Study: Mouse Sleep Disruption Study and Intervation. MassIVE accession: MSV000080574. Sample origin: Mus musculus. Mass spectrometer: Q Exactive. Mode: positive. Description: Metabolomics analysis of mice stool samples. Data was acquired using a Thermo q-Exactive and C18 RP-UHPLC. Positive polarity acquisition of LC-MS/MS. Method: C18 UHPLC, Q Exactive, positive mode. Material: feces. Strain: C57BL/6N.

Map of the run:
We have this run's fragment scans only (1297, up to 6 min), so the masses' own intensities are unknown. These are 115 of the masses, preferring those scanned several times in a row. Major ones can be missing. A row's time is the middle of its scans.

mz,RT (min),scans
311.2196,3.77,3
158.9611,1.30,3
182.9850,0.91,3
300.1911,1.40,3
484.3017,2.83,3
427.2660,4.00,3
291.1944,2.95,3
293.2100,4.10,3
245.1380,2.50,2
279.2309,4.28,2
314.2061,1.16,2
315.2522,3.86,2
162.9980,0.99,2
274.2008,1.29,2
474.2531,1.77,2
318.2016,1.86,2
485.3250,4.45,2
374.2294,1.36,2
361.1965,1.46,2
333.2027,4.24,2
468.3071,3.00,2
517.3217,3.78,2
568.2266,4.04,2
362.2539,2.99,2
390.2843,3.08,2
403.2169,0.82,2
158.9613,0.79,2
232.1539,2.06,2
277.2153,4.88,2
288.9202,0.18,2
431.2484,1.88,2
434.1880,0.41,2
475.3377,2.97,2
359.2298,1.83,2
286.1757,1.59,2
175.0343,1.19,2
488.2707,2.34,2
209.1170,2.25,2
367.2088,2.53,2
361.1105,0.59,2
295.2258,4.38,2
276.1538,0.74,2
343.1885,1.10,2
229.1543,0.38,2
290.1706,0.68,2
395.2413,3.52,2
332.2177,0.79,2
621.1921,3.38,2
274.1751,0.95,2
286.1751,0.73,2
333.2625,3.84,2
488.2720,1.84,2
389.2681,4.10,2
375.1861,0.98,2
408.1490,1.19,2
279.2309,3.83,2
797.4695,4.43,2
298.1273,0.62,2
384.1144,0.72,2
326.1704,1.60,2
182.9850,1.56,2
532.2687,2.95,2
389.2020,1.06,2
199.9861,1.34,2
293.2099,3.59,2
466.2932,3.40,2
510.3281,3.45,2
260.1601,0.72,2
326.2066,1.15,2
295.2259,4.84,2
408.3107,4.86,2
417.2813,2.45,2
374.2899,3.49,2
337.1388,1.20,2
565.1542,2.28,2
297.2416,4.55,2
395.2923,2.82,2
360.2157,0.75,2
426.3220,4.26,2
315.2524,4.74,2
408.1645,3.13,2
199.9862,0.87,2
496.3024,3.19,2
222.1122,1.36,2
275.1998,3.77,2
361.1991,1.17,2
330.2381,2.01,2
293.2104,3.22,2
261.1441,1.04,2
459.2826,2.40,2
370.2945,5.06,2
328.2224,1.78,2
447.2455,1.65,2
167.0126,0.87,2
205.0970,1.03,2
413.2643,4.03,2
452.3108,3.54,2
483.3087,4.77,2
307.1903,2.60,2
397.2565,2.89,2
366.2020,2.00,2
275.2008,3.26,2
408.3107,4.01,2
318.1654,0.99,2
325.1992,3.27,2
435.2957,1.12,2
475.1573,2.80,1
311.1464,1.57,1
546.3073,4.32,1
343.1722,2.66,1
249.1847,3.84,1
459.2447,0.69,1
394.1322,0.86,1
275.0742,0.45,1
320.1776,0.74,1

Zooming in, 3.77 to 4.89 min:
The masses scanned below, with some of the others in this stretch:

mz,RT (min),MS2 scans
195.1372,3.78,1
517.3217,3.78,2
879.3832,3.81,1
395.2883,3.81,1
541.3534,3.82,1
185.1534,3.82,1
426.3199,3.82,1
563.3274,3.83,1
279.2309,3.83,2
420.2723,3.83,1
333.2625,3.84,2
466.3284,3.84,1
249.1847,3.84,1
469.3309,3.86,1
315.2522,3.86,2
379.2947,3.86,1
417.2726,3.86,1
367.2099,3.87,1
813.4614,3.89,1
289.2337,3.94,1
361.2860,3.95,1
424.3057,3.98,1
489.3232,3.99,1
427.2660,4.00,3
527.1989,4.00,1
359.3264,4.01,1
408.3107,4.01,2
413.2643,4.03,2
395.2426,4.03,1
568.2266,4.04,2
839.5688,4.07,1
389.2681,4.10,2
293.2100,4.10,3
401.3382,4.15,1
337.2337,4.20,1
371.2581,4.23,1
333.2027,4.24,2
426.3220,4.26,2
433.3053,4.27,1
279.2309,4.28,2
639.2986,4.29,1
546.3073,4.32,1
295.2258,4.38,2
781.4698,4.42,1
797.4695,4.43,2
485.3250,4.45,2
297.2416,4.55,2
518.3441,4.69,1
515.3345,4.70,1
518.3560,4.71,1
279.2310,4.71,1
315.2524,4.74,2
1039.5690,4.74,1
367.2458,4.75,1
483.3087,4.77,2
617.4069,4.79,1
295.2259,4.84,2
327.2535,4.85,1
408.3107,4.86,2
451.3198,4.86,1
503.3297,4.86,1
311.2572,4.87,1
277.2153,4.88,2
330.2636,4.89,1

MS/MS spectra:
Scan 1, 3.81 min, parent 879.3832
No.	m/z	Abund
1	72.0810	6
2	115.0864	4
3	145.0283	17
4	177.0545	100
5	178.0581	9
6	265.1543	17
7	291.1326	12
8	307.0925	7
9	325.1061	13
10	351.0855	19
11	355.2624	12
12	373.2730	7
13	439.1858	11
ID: Tentative composition C48H55N4O12+. (p = 0.89).
Assigned peaks: m/z 439.1858 C24H27N2O6+ | m/z 373.2730 C24H37O3+ | m/z 355.2624 C24H35O2+ | m/z 307.0925 C14H15N2O6+ | m/z 291.1326 C15H19N2O4+ | m/z 265.1543 C14H21N2O3+ | m/z 177.0545 C10H9O3+ | m/z 145.0283 C9H5O2+ | m/z 115.0864 C5H11N2O+ | m/z 72.0810 C4H10N+

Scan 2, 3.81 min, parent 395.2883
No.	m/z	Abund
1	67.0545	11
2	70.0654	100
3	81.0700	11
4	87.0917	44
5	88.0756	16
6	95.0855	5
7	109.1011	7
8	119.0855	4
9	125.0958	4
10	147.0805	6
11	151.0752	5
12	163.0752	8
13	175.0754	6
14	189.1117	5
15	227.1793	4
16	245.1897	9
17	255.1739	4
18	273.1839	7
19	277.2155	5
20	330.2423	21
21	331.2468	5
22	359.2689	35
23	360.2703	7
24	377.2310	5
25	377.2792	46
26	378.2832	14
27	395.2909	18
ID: C22H39N2O4+; most likely C22H38N2O4 as [M+H]+. No structure assigned. (p = 0.83).
Assigned peaks: m/z 395.2909 precursor | m/z 377.2792 C22H37N2O3+ (H2O lost) | m/z 359.2689 C22H35N2O2+ (2 H2O lost) | m/z 330.2423 C21H32NO2+ | m/z 277.2155 C18H29O2+ | m/z 245.1897 C17H25O+ | m/z 189.1117 C9H17O4+ | m/z 175.0754 C11H11O2+ | m/z 163.0752 C10H11O2+ | m/z 151.0752 C9H11O2+ | m/z 147.0805 C10H11O+ | m/z 125.0958 C8H13O+ | m/z 119.0855 C9H11+ | m/z 109.1011 C8H13+ | m/z 95.0855 C7H11+ | m/z 88.0756 C4H10NO+ | m/z 87.0917 C4H11N2+ | m/z 81.0700 C6H9+ | m/z 70.0654 C4H8N+ | m/z 67.0545 C5H7+

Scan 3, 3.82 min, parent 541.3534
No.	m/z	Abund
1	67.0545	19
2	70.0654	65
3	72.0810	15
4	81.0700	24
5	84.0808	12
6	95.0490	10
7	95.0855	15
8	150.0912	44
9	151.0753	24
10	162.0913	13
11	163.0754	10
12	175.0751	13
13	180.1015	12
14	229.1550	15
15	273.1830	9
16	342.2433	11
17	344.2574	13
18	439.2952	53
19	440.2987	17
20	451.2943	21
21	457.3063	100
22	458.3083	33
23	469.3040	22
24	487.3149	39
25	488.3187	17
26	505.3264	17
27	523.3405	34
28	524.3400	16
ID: Losses from the precursor: H2O to 523.3405. Low-mass fragments fit 95.0855 C7H11+, 84.0808 C5H10N+, 81.0700 C6H9+, 72.0810 C4H10N+, 70.0654 C4H8N+, 67.0545 C5H7+.

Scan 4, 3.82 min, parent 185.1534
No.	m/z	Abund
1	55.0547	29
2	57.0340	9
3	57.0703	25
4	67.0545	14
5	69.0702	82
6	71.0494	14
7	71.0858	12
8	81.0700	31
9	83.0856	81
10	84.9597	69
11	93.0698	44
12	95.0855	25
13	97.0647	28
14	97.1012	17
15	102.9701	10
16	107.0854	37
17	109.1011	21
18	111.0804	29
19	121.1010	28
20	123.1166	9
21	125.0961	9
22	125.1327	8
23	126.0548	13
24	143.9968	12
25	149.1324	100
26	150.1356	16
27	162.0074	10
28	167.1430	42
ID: [M+H]+ of C11H20O2; probably delta-Undecalactone, CCCCCCC1CCCC(=O)O1 or a near isomer. (p = 0.80).
Assigned peaks: m/z 167.1430 C11H19O+ (H2O lost) | m/z 149.1324 C11H17+ (2 H2O lost) | m/z 125.1327 C9H17+ (C2H4O2 lost) | m/z 125.0961 C8H13O+ (C3H8O lost) | m/z 123.1166 C9H15+ (C2H6O2 lost) | m/z 121.1010 C9H13+ | m/z 111.0804 C7H11O+ (C4H10O lost) | m/z 109.1011 C8H13+ (C3H8O2 lost) | m/z 107.0854 C8H11+ | m/z 97.1012 C7H13+ (C4H8O2 lost) | m/z 97.0647 C6H9O+ (C5H12O lost) | m/z 95.0855 C7H11+ (C4H10O2 lost) | m/z 93.0698 C7H9+ | m/z 83.0856 C6H11+ | m/z 81.0700 C6H9+ | m/z 71.0858 C5H11+ | m/z 71.0494 C4H7O+ | m/z 69.0702 C5H9+ | m/z 67.0545 C5H7+ | m/z 57.0703 C4H9+ | m/z 57.0340 C3H5O+ | m/z 55.0547 C4H7+
Candidates, with the chance of each: delta-Undecalactone, CCCCCCC1CCCC(=O)O1 as [M+H]+: 0.31 | 11-hydroxyundecanoic acid, O=C(O)CCCCCCCCCCO as [M+H-H2O]+: 0.06 | CCCCCCC1(C)CCC(=O)O1 as [M+H]+: 0.04 | none of these: 0.59

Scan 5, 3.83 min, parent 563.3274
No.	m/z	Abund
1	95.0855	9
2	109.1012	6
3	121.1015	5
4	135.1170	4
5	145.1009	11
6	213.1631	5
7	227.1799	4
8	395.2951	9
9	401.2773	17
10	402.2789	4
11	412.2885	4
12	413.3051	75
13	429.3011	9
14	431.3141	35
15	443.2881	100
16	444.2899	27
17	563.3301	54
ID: Losses from the precursor: C6H10O5 to 401.2773. Low-mass fragments fit 145.1009 C11H13+, 109.1012 C8H13+, 95.0855 C7H11+.

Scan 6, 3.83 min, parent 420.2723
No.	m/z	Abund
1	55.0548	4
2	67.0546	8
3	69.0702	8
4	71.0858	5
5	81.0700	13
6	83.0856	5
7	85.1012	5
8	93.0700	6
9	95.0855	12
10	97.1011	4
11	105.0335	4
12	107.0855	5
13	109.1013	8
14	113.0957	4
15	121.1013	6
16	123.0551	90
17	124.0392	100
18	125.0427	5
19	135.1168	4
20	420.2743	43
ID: Tentative composition C24H38NO5+. This scan alone may not settle the call. (p = 0.87).
Assigned peaks: m/z 420.2743 precursor | m/z 135.1168 C10H15+ | m/z 121.1013 C9H13+ | m/z 113.0957 C7H13O+ | m/z 109.1013 C8H13+ | m/z 107.0855 C8H11+ | m/z 105.0335 C7H5O+ | m/z 97.1011 C7H13+ | m/z 95.0855 C7H11+ | m/z 93.0700 C7H9+ | m/z 85.1012 C6H13+ | m/z 83.0856 C6H11+ | m/z 81.0700 C6H9+ | m/z 71.0858 C5H11+ | m/z 69.0702 C5H9+ | m/z 67.0546 C5H7+ | m/z 55.0548 C4H7+

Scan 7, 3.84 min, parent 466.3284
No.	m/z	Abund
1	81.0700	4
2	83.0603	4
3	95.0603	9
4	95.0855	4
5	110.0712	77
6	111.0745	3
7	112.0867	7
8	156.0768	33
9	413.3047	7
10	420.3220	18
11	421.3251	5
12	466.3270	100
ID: Tentative composition C25H44N3O5+. (p = 0.53).
Assigned peaks: m/z 466.3270 precursor | m/z 420.3220 C24H42N3O3+ (CH2O2 lost) | m/z 156.0768 C6H10N3O2+ | m/z 112.0867 C5H10N3+ | m/z 110.0712 C5H8N3+ | m/z 95.0855 C7H11+ | m/z 95.0603 C5H7N2+ | m/z 83.0603 C4H7N2+ | m/z 81.0700 C6H9+
Candidates for C25H43N3O5 [M+H]+, with the chance of each: O=C(O)CCCCCCCCCCCCCCCCCC(=O)NC(Cc1cnc[nH]1)C(=O)O (in silico): 0.10 | none of these: 0.90

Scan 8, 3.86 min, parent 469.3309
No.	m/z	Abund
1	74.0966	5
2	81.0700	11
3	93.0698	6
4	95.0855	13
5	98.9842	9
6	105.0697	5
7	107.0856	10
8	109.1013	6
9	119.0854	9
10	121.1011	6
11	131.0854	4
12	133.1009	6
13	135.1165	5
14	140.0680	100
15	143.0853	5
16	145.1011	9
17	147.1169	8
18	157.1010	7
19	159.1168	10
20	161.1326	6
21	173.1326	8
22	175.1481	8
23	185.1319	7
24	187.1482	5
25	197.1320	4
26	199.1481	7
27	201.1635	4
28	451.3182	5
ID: Composition C30H45O4+; not identified further. Much of the strong signal is not assigned to this ion.

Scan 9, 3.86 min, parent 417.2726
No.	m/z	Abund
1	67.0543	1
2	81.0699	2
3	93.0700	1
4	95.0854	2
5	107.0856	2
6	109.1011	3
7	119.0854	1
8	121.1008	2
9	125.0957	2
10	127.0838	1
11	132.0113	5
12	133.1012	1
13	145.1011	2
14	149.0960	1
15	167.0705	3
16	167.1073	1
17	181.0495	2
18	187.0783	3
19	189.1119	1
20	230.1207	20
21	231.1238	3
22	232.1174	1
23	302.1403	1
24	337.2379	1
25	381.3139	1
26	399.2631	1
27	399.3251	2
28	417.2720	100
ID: Elutes with scan 2, and the two masses fit one molecule, C22H38N2O4, as [M+H]+ there and [M+Na]+ here. Going by this scan only: Low-mass fragments fit 145.1011 C11H13+, 133.1012 C10H13+, 121.1008 C9H13+, 119.0854 C9H11+, 109.1011 C8H13+, 107.0856 C8H11+, 95.0854 C7H11+, 93.0700 C7H9+, 81.0699 C6H9+, 67.0543 C5H7+.

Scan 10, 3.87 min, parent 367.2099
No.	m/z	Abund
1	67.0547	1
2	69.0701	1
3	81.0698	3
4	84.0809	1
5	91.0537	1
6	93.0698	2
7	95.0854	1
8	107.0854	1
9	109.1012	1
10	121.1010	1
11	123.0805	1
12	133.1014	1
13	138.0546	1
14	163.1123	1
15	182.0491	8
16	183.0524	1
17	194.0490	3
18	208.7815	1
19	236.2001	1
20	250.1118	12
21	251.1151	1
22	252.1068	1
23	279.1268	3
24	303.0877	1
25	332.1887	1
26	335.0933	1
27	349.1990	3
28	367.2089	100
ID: Losses from the precursor: H2O to 349.1990. Low-mass fragments fit 163.1123 C11H15O+, 133.1014 C10H13+, 121.1010 C9H13+, 109.1012 C8H13+, 107.0854 C8H11+, 95.0854 C7H11+, 93.0698 C7H9+, 91.0537 C7H7+, 84.0809 C5H10N+, 81.0698 C6H9+, 69.0701 C5H9+, 67.0547 C5H7+.

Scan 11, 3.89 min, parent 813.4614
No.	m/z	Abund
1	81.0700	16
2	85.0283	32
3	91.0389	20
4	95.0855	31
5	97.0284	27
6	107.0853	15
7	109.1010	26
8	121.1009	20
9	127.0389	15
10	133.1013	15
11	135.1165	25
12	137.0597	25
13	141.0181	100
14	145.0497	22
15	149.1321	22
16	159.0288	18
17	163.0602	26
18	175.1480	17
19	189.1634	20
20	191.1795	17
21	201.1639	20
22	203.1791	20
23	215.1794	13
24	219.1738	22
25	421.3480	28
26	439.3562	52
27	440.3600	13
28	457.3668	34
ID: [M+H]+ of C42H68O15; a weak lead is Kudzusaponin SA1, CC1(C)CC2C3=CCC4C5(C)CCC(OC6OC(C(=O)O)C(O)C(O)C6OC6OC(CO)C(O)C(O)C6O)C(C)(CO)C5CCC4(C)C3(C)CCC2(C)C(O)C1O or something close to it. (p = 0.52).
Assigned peaks: m/z 457.3668 C30H49O3+ | m/z 439.3562 C30H47O2+ | m/z 421.3480 C30H45O+ | m/z 219.1738 C15H23O+ | m/z 215.1794 C16H23+ | m/z 203.1791 C15H23+ | m/z 201.1639 C15H21+ | m/z 191.1795 C14H23+ | m/z 189.1634 C14H21+ | m/z 175.1480 C13H19+ | m/z 163.0602 C6H11O5+ | m/z 159.0288 C6H7O5+ | m/z 149.1321 C11H17+ | m/z 145.0497 C6H9O4+ | m/z 141.0181 C6H5O4+ | m/z 137.0597 C8H9O2+ | m/z 135.1165 C10H15+ | m/z 133.1013 C10H13+ | m/z 127.0389 C6H7O3+ | m/z 121.1009 C9H13+ | m/z 109.1010 C8H13+ | m/z 107.0853 C8H11+ | m/z 97.0284 C5H5O2+ | m/z 95.0855 C7H11+ | m/z 91.0389 C3H7O3+ | m/z 85.0283 C4H5O2+ | m/z 81.0700 C6H9+
Candidates for C42H68O15 [M+H]+, with the chance of each: Kudzusaponin SA1, CC1(C)CC2C3=CCC4C5(C)CCC(OC6OC(C(=O)O)C(O)C(O)C6OC6OC(CO)C(O)C(O)C6O)C(C)(CO)C5CCC4(C)C3(C)CCC2(C)C(O)C1O: 0.09 | CC1(CO)CCC2(CO)C(O)CC3(C)C(=CCC4C5(C)CCC(OC6OC(C(=O)O)C(O)C(OC7OC(CO)C(O)C(O)C7O)C6O)C(C)(C)C5CCC43C)C2C1: 0.05 | none of these: 0.86

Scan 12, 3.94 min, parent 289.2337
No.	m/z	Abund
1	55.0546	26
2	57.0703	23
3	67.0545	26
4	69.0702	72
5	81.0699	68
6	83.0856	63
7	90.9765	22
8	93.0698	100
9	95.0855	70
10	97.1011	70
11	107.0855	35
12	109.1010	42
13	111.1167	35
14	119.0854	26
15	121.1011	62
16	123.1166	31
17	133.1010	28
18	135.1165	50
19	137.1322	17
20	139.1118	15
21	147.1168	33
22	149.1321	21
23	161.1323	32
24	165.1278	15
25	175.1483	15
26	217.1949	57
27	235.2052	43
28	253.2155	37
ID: Low-mass fragments fit 83.0856 C6H11+, 81.0699 C6H9+, 69.0702 C5H9+, 67.0545 C5H7+, 57.0703 C4H9+, 55.0546 C4H7+.

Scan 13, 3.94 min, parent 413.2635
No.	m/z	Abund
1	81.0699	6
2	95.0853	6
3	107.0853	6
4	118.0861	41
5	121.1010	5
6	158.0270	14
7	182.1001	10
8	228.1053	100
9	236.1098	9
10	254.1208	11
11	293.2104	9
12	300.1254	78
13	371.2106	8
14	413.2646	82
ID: Tentative composition C24H38NaO4+. This scan alone may not settle the call. Much of the strong signal is not assigned to this ion.

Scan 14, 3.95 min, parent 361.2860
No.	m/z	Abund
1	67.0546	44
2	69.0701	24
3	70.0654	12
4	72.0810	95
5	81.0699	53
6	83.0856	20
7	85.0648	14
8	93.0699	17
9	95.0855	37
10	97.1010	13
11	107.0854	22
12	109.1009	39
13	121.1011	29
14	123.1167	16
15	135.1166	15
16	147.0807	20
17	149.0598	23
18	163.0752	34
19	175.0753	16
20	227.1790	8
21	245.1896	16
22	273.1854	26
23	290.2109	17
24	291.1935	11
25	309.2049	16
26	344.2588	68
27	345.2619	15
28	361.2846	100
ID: Tentative composition C22H37N2O2+. (p = 0.79).
Assigned peaks: m/z 361.2846 precursor | m/z 344.2588 C22H34NO2+ (NH3 lost) | m/z 290.2109 C18H28NO2+ (C4H9N lost) | m/z 273.1854 C18H25O2+ (C4H12N2 lost) | m/z 245.1896 C17H25O+ | m/z 227.1790 C17H23+ | m/z 175.0753 C11H11O2+ | m/z 163.0752 C10H11O2+ | m/z 149.0598 C9H9O2+ | m/z 147.0807 C10H11O+ | m/z 135.1166 C10H15+ | m/z 123.1167 C9H15+ | m/z 121.1011 C9H13+ | m/z 109.1009 C8H13+ | m/z 107.0854 C8H11+ | m/z 97.1010 C7H13+ | m/z 95.0855 C7H11+ | m/z 93.0699 C7H9+ | m/z 85.0648 C5H9O+ | m/z 83.0856 C6H11+ | m/z 81.0699 C6H9+ | m/z 72.0810 C4H10N+ | m/z 70.0654 C4H8N+ | m/z 69.0701 C5H9+ | m/z 67.0546 C5H7+

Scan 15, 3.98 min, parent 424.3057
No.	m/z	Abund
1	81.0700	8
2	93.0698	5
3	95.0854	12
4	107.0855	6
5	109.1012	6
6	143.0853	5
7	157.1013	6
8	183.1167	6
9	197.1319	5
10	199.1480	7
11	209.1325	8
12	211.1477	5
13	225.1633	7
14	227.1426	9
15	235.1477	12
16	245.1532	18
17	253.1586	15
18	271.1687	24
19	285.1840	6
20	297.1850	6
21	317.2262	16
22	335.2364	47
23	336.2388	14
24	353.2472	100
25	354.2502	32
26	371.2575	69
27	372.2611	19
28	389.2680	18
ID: C24H42NO5+; most likely C24H38O5 as [M+NH4]+. No structure assigned. (p = 0.78). Likely class: Steroids and steroid derivatives. This scan alone may not settle the call.
Assigned peaks: m/z 389.2680 C24H37O4+ (H2O + NH3 lost) | m/z 371.2575 C24H35O3+ (2 H2O + NH3 lost) | m/z 353.2472 C24H33O2+ | m/z 335.2364 C24H31O+ | m/z 227.1426 C16H19O+ | m/z 225.1633 C17H21+ | m/z 211.1477 C16H19+ | m/z 209.1325 C16H17+ | m/z 199.1480 C15H19+ | m/z 197.1319 C15H17+ | m/z 183.1167 C14H15+ | m/z 157.1013 C12H13+ | m/z 143.0853 C11H11+ | m/z 109.1012 C8H13+ | m/z 107.0855 C8H11+ | m/z 95.0854 C7H11+ | m/z 93.0698 C7H9+ | m/z 81.0700 C6H9+
Candidates for C24H38O5 [M+NH4]+, with the chance of each: 3-alpha-7-beta-12-keto, CC(CCC(=O)O)C1CCC2C3C(O)CC4CC(O)CCC4(C)C3CC(=O)C12C: 0.23 | 7-Ketodeoxycholic acid, CC(CCC(=O)O)C1CCC2C3C(=O)CC4CC(O)CCC4(C)C3CC(O)C12C: 0.11 | 3beta,7alpha,12alpha-Trihydroxychol-5-en-24-oic Acid, CC(CCC(=O)O)C1CCC2C3C(O)C=C4CC(O)CCC4(C)C3CC(O)C12C: 0.05 | 3-Dehydrocholic acid, CC(CCC(=O)O)C1CCC2C3C(O)CC4CC(=O)CCC4(C)C3CC(O)C12C: 0.04 | none of these: 0.57

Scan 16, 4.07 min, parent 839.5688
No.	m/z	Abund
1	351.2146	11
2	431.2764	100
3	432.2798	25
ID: Tentative composition C48H80NaO10+. This scan alone may not settle the call. (p = 0.86)

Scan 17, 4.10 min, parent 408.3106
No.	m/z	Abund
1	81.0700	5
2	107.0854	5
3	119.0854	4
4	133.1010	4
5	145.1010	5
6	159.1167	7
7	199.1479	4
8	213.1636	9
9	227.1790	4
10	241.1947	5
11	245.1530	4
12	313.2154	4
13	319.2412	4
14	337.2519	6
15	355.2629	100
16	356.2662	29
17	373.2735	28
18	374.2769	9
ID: [M+NH4]+ of C24H38O4; a weak lead is 7alpha-hydroxy-3-oxo-5beta-cholan-24-oate, CC(CCC(=O)O)C1CCC2C3C(O)CC4CC(=O)CCC4(C)C3CCC12C or something close to it. (p = 0.69). Likely class: Steroids and steroid derivatives.
Assigned peaks: m/z 373.2735 C24H37O3+ (H2O + NH3 lost) | m/z 355.2629 C24H35O2+ (2 H2O + NH3 lost) | m/z 337.2519 C24H33O+ | m/z 319.2412 C24H31+ | m/z 313.2154 C21H29O2+ | m/z 213.1636 C16H21+ | m/z 199.1479 C15H19+ | m/z 159.1167 C12H15+ | m/z 145.1010 C11H13+ | m/z 133.1010 C10H13+ | m/z 119.0854 C9H11+ | m/z 107.0854 C8H11+ | m/z 81.0700 C6H9+

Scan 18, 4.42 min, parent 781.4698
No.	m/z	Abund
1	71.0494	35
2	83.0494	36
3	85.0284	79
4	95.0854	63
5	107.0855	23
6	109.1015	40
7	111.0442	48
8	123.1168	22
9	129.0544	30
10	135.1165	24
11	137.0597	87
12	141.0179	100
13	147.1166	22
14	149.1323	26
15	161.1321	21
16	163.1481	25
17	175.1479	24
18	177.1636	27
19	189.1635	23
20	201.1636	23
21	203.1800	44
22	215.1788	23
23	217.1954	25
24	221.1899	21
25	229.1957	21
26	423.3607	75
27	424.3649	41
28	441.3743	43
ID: C42H69O13+; most likely C42H68O13 as [M+H]+. No structure assigned. (p = 0.90).
Assigned peaks: m/z 441.3743 C30H49O2+ | m/z 423.3607 C30H47O+ | m/z 229.1957 C17H25+ | m/z 221.1899 C15H25O+ | m/z 217.1954 C16H25+ | m/z 215.1788 C16H23+ | m/z 203.1800 C15H23+ | m/z 201.1636 C15H21+ | m/z 189.1635 C14H21+ | m/z 177.1636 C13H21+ | m/z 175.1479 C13H19+ | m/z 163.1481 C12H19+ | m/z 161.1321 C12H17+ | m/z 149.1323 C11H17+ | m/z 147.1166 C11H15+ | m/z 141.0179 C6H5O4+ | m/z 137.0597 C8H9O2+ | m/z 135.1165 C10H15+ | m/z 129.0544 C6H9O3+ | m/z 123.1168 C9H15+ | m/z 111.0442 C6H7O2+ | m/z 109.1015 C8H13+ | m/z 107.0855 C8H11+ | m/z 95.0854 C7H11+ | m/z 85.0284 C4H5O2+ | m/z 83.0494 C5H7O+ | m/z 71.0494 C4H7O+

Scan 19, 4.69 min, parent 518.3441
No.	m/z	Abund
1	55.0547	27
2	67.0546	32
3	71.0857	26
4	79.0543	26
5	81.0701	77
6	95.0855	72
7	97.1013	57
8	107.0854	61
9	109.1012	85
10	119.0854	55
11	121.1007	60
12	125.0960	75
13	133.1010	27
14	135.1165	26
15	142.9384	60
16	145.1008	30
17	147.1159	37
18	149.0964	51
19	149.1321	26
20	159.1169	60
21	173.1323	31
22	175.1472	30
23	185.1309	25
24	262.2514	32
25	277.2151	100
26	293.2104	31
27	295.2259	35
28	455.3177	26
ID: Tentative composition C30H48NO6+. This scan alone may not settle the call. (p = 0.90).
Assigned peaks: m/z 455.3177 C29H43O4+ (CH5NO2 lost) | m/z 295.2259 C18H31O3+ | m/z 293.2104 C18H29O3+ | m/z 277.2151 C18H29O2+ | m/z 262.2514 C18H32N+ | m/z 185.1309 C14H17+ | m/z 175.1472 C13H19+ | m/z 173.1323 C13H17+ | m/z 159.1169 C12H15+ | m/z 149.1321 C11H17+ | m/z 149.0964 C10H13O+ | m/z 147.1159 C11H15+ | m/z 145.1008 C11H13+ | m/z 135.1165 C10H15+ | m/z 133.1010 C10H13+ | m/z 125.0960 C8H13O+ | m/z 121.1007 C9H13+ | m/z 119.0854 C9H11+ | m/z 109.1012 C8H13+ | m/z 107.0854 C8H11+ | m/z 97.1013 C7H13+ | m/z 95.0855 C7H11+ | m/z 81.0701 C6H9+ | m/z 79.0543 C6H7+ | m/z 71.0857 C5H11+ | m/z 67.0546 C5H7+ | m/z 55.0547 C4H7+

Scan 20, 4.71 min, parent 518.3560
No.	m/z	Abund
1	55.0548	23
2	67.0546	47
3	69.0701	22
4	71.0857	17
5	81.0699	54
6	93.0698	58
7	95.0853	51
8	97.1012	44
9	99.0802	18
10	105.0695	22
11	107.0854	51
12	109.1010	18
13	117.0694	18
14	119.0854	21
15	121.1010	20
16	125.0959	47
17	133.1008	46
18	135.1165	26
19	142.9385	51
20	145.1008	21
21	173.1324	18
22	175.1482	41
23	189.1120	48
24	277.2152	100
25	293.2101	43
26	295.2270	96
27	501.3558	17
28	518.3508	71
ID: Tentative formulas, best first: C25H54NNaO6P+ 0.15. Low-mass fragments fit 173.1324 C13H17+, 145.1008 C11H13+, 135.1165 C10H15+, 133.1008 C10H13+, 121.1010 C9H13+, 119.0854 C9H11+, 117.0694 C9H9+, 109.1010 C8H13+, 107.0854 C8H11+, 105.0695 C8H9+, 97.1012 C7H13+, 95.0853 C7H11+, 93.0698 C7H9+, 81.0699 C6H9+, 71.0857 C5H11+, 69.0701 C5H9+, 67.0546 C5H7+, 55.0548 C4H7+.

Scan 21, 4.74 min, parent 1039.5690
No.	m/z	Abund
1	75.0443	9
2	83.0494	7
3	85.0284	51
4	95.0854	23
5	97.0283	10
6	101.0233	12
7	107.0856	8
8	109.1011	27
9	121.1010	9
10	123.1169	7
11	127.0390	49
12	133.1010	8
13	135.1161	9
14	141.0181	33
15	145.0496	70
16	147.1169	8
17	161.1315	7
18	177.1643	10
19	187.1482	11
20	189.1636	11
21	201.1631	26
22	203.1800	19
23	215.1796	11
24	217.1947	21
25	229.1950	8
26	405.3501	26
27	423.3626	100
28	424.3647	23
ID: Low-mass fragments fit 147.1169 C11H15+, 133.1010 C10H13+, 123.1169 C9H15+, 121.1010 C9H13+, 109.1011 C8H13+, 107.0856 C8H11+, 101.0233 C4H5O3+, 95.0854 C7H11+, 85.0284 C4H5O2+, 75.0443 C3H7O2+.

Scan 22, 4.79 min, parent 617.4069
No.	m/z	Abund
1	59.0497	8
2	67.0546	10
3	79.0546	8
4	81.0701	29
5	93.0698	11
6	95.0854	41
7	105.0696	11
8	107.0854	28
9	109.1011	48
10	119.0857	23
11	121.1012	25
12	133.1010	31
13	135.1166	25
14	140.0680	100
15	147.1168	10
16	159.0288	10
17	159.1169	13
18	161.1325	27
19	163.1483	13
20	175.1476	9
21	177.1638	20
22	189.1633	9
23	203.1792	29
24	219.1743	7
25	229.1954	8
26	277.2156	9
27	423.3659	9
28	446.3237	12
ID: Tentative composition C36H57O8+. This scan alone may not settle the call. (p = 0.75).
Assigned peaks: m/z 277.2156 C18H29O2+ | m/z 229.1954 C17H25+ | m/z 219.1743 C15H23O+ | m/z 203.1792 C15H23+ | m/z 189.1633 C14H21+ | m/z 177.1638 C13H21+ | m/z 175.1476 C13H19+ | m/z 163.1483 C12H19+ | m/z 161.1325 C12H17+ | m/z 159.1169 C12H15+ | m/z 159.0288 C6H7O5+ | m/z 147.1168 C11H15+ | m/z 135.1166 C10H15+ | m/z 133.1010 C10H13+ | m/z 121.1012 C9H13+ | m/z 119.0857 C9H11+ | m/z 109.1011 C8H13+ | m/z 107.0854 C8H11+ | m/z 105.0696 C8H9+ | m/z 95.0854 C7H11+ | m/z 93.0698 C7H9+ | m/z 81.0701 C6H9+ | m/z 79.0546 C6H7+ | m/z 67.0546 C5H7+ | m/z 59.0497 C3H7O+

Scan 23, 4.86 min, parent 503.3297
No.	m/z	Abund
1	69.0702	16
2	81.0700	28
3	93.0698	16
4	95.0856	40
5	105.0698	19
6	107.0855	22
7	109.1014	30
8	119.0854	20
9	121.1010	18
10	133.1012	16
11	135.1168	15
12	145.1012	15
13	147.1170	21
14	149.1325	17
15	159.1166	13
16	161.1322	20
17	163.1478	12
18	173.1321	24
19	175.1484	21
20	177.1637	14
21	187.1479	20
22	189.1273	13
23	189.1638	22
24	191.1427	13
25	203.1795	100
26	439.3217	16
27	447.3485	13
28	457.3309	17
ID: Tentative formulas, best first: C29H47N2O3S+ 0.16. Low-mass fragments fit 173.1321 C13H17+, 163.1478 C12H19+, 161.1322 C12H17+, 159.1166 C12H15+, 149.1325 C11H17+, 147.1170 C11H15+, 145.1012 C11H13+, 135.1168 C10H15+, 133.1012 C10H13+, 121.1010 C9H13+, 119.0854 C9H11+, 109.1014 C8H13+, 107.0855 C8H11+, 105.0698 C8H9+, 95.0856 C7H11+, 93.0698 C7H9+, 81.0700 C6H9+, 69.0702 C5H9+.

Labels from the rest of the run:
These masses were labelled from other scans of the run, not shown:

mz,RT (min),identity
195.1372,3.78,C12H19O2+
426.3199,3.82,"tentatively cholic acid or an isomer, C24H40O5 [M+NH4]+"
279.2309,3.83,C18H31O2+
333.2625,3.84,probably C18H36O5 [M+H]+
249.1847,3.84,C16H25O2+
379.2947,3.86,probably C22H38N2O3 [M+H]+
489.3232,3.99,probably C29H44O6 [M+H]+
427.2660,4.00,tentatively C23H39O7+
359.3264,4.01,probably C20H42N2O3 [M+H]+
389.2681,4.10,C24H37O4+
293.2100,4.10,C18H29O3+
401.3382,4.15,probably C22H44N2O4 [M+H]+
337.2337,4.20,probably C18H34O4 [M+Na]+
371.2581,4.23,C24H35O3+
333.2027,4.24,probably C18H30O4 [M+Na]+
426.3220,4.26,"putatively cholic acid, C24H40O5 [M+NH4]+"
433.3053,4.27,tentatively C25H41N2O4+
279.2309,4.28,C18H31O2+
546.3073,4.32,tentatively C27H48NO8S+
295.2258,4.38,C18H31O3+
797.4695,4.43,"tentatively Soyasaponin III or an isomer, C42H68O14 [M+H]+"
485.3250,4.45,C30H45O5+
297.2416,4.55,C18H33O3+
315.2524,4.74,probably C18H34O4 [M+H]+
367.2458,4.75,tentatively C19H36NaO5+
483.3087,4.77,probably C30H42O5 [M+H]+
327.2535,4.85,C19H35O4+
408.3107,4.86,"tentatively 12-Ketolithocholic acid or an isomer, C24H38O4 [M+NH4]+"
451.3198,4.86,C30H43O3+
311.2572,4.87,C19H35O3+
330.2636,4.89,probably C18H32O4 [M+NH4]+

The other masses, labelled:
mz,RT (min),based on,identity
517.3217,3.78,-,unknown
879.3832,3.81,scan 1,tentatively C48H55N4O12+
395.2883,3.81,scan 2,probably C22H38N2O4 [M+H]+
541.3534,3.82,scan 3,unknown
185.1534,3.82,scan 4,"likely delta-Undecalactone or an isomer, C11H20O2 [M+H]+"
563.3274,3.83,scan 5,unknown
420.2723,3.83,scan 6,tentatively C24H38NO5+
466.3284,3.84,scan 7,tentatively C25H44N3O5+
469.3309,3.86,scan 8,probably C30H45O4+ (the spectrum may be mixed)
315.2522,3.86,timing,probably [M+H-H2O]+ of the molecule that gives 333.2625 (C18H36O5)
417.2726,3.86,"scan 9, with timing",probably [M+Na]+ of the molecule that gives 395.2883 (C22H38N2O4)
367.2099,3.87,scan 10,unknown
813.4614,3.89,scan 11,"tentatively Kudzusaponin SA1 or an isomer, C42H68O15 [M+H]+"
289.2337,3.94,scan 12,unknown
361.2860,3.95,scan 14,tentatively C22H37N2O2+
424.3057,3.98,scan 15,probably C24H38O5 [M+NH4]+
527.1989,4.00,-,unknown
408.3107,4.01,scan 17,"tentatively 7alpha-hydroxy-3-oxo-5beta-cholan-24-oate or an isomer, C24H38O4 [M+NH4]+"
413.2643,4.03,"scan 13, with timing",probably [M+Na]+ of the molecule that gives 408.3107 (tentatively 7alpha-hydroxy-3-oxo-5beta-cholan-24-oate or an isomer)
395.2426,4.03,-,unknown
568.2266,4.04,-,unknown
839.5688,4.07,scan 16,tentatively C48H80NaO10+
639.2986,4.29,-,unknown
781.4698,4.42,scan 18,probably C42H68O13 [M+H]+
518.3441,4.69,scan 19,tentatively C30H48NO6+
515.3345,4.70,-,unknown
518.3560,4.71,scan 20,unknown
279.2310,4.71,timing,probably [M+H-2H2O]+ of the molecule that gives 315.2524 (C18H34O4)
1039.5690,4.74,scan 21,unknown
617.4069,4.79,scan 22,tentatively C36H57O8+
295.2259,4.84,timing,probably [M+H-H2O]+ of the molecule that gives 330.2636 (C18H32O4)
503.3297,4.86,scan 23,unknown
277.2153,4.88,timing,probably [M+H-2H2O]+ of the molecule that gives 330.2636 (C18H32O4)

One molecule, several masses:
- At 3.81 min, 2 masses probably come from one molecule, C22H38N2O4: 395.2883 [M+H]+ and 417.2726 [M+Na]+.
- At 3.84 min, 2 masses probably come from one molecule, C18H36O5: 333.2625 [M+H]+ and 315.2522 [M+H-H2O]+.
- At 4.01 min, 2 masses probably come from one molecule, tentatively 7alpha-hydroxy-3-oxo-5beta-cholan-24-oate or an isomer (C24H38O4): 408.3107 [M+NH4]+ and 413.2643 [M+Na]+.
- At 4.74 min, 2 masses probably come from one molecule, C18H34O4: 315.2524 [M+H]+ and 279.2310 [M+H-2H2O]+.
- At 4.89 min, 3 masses probably come from one molecule, C18H32O4: 330.2636 [M+NH4]+, 295.2259 [M+H-H2O]+ and 277.2153 [M+H-2H2O]+.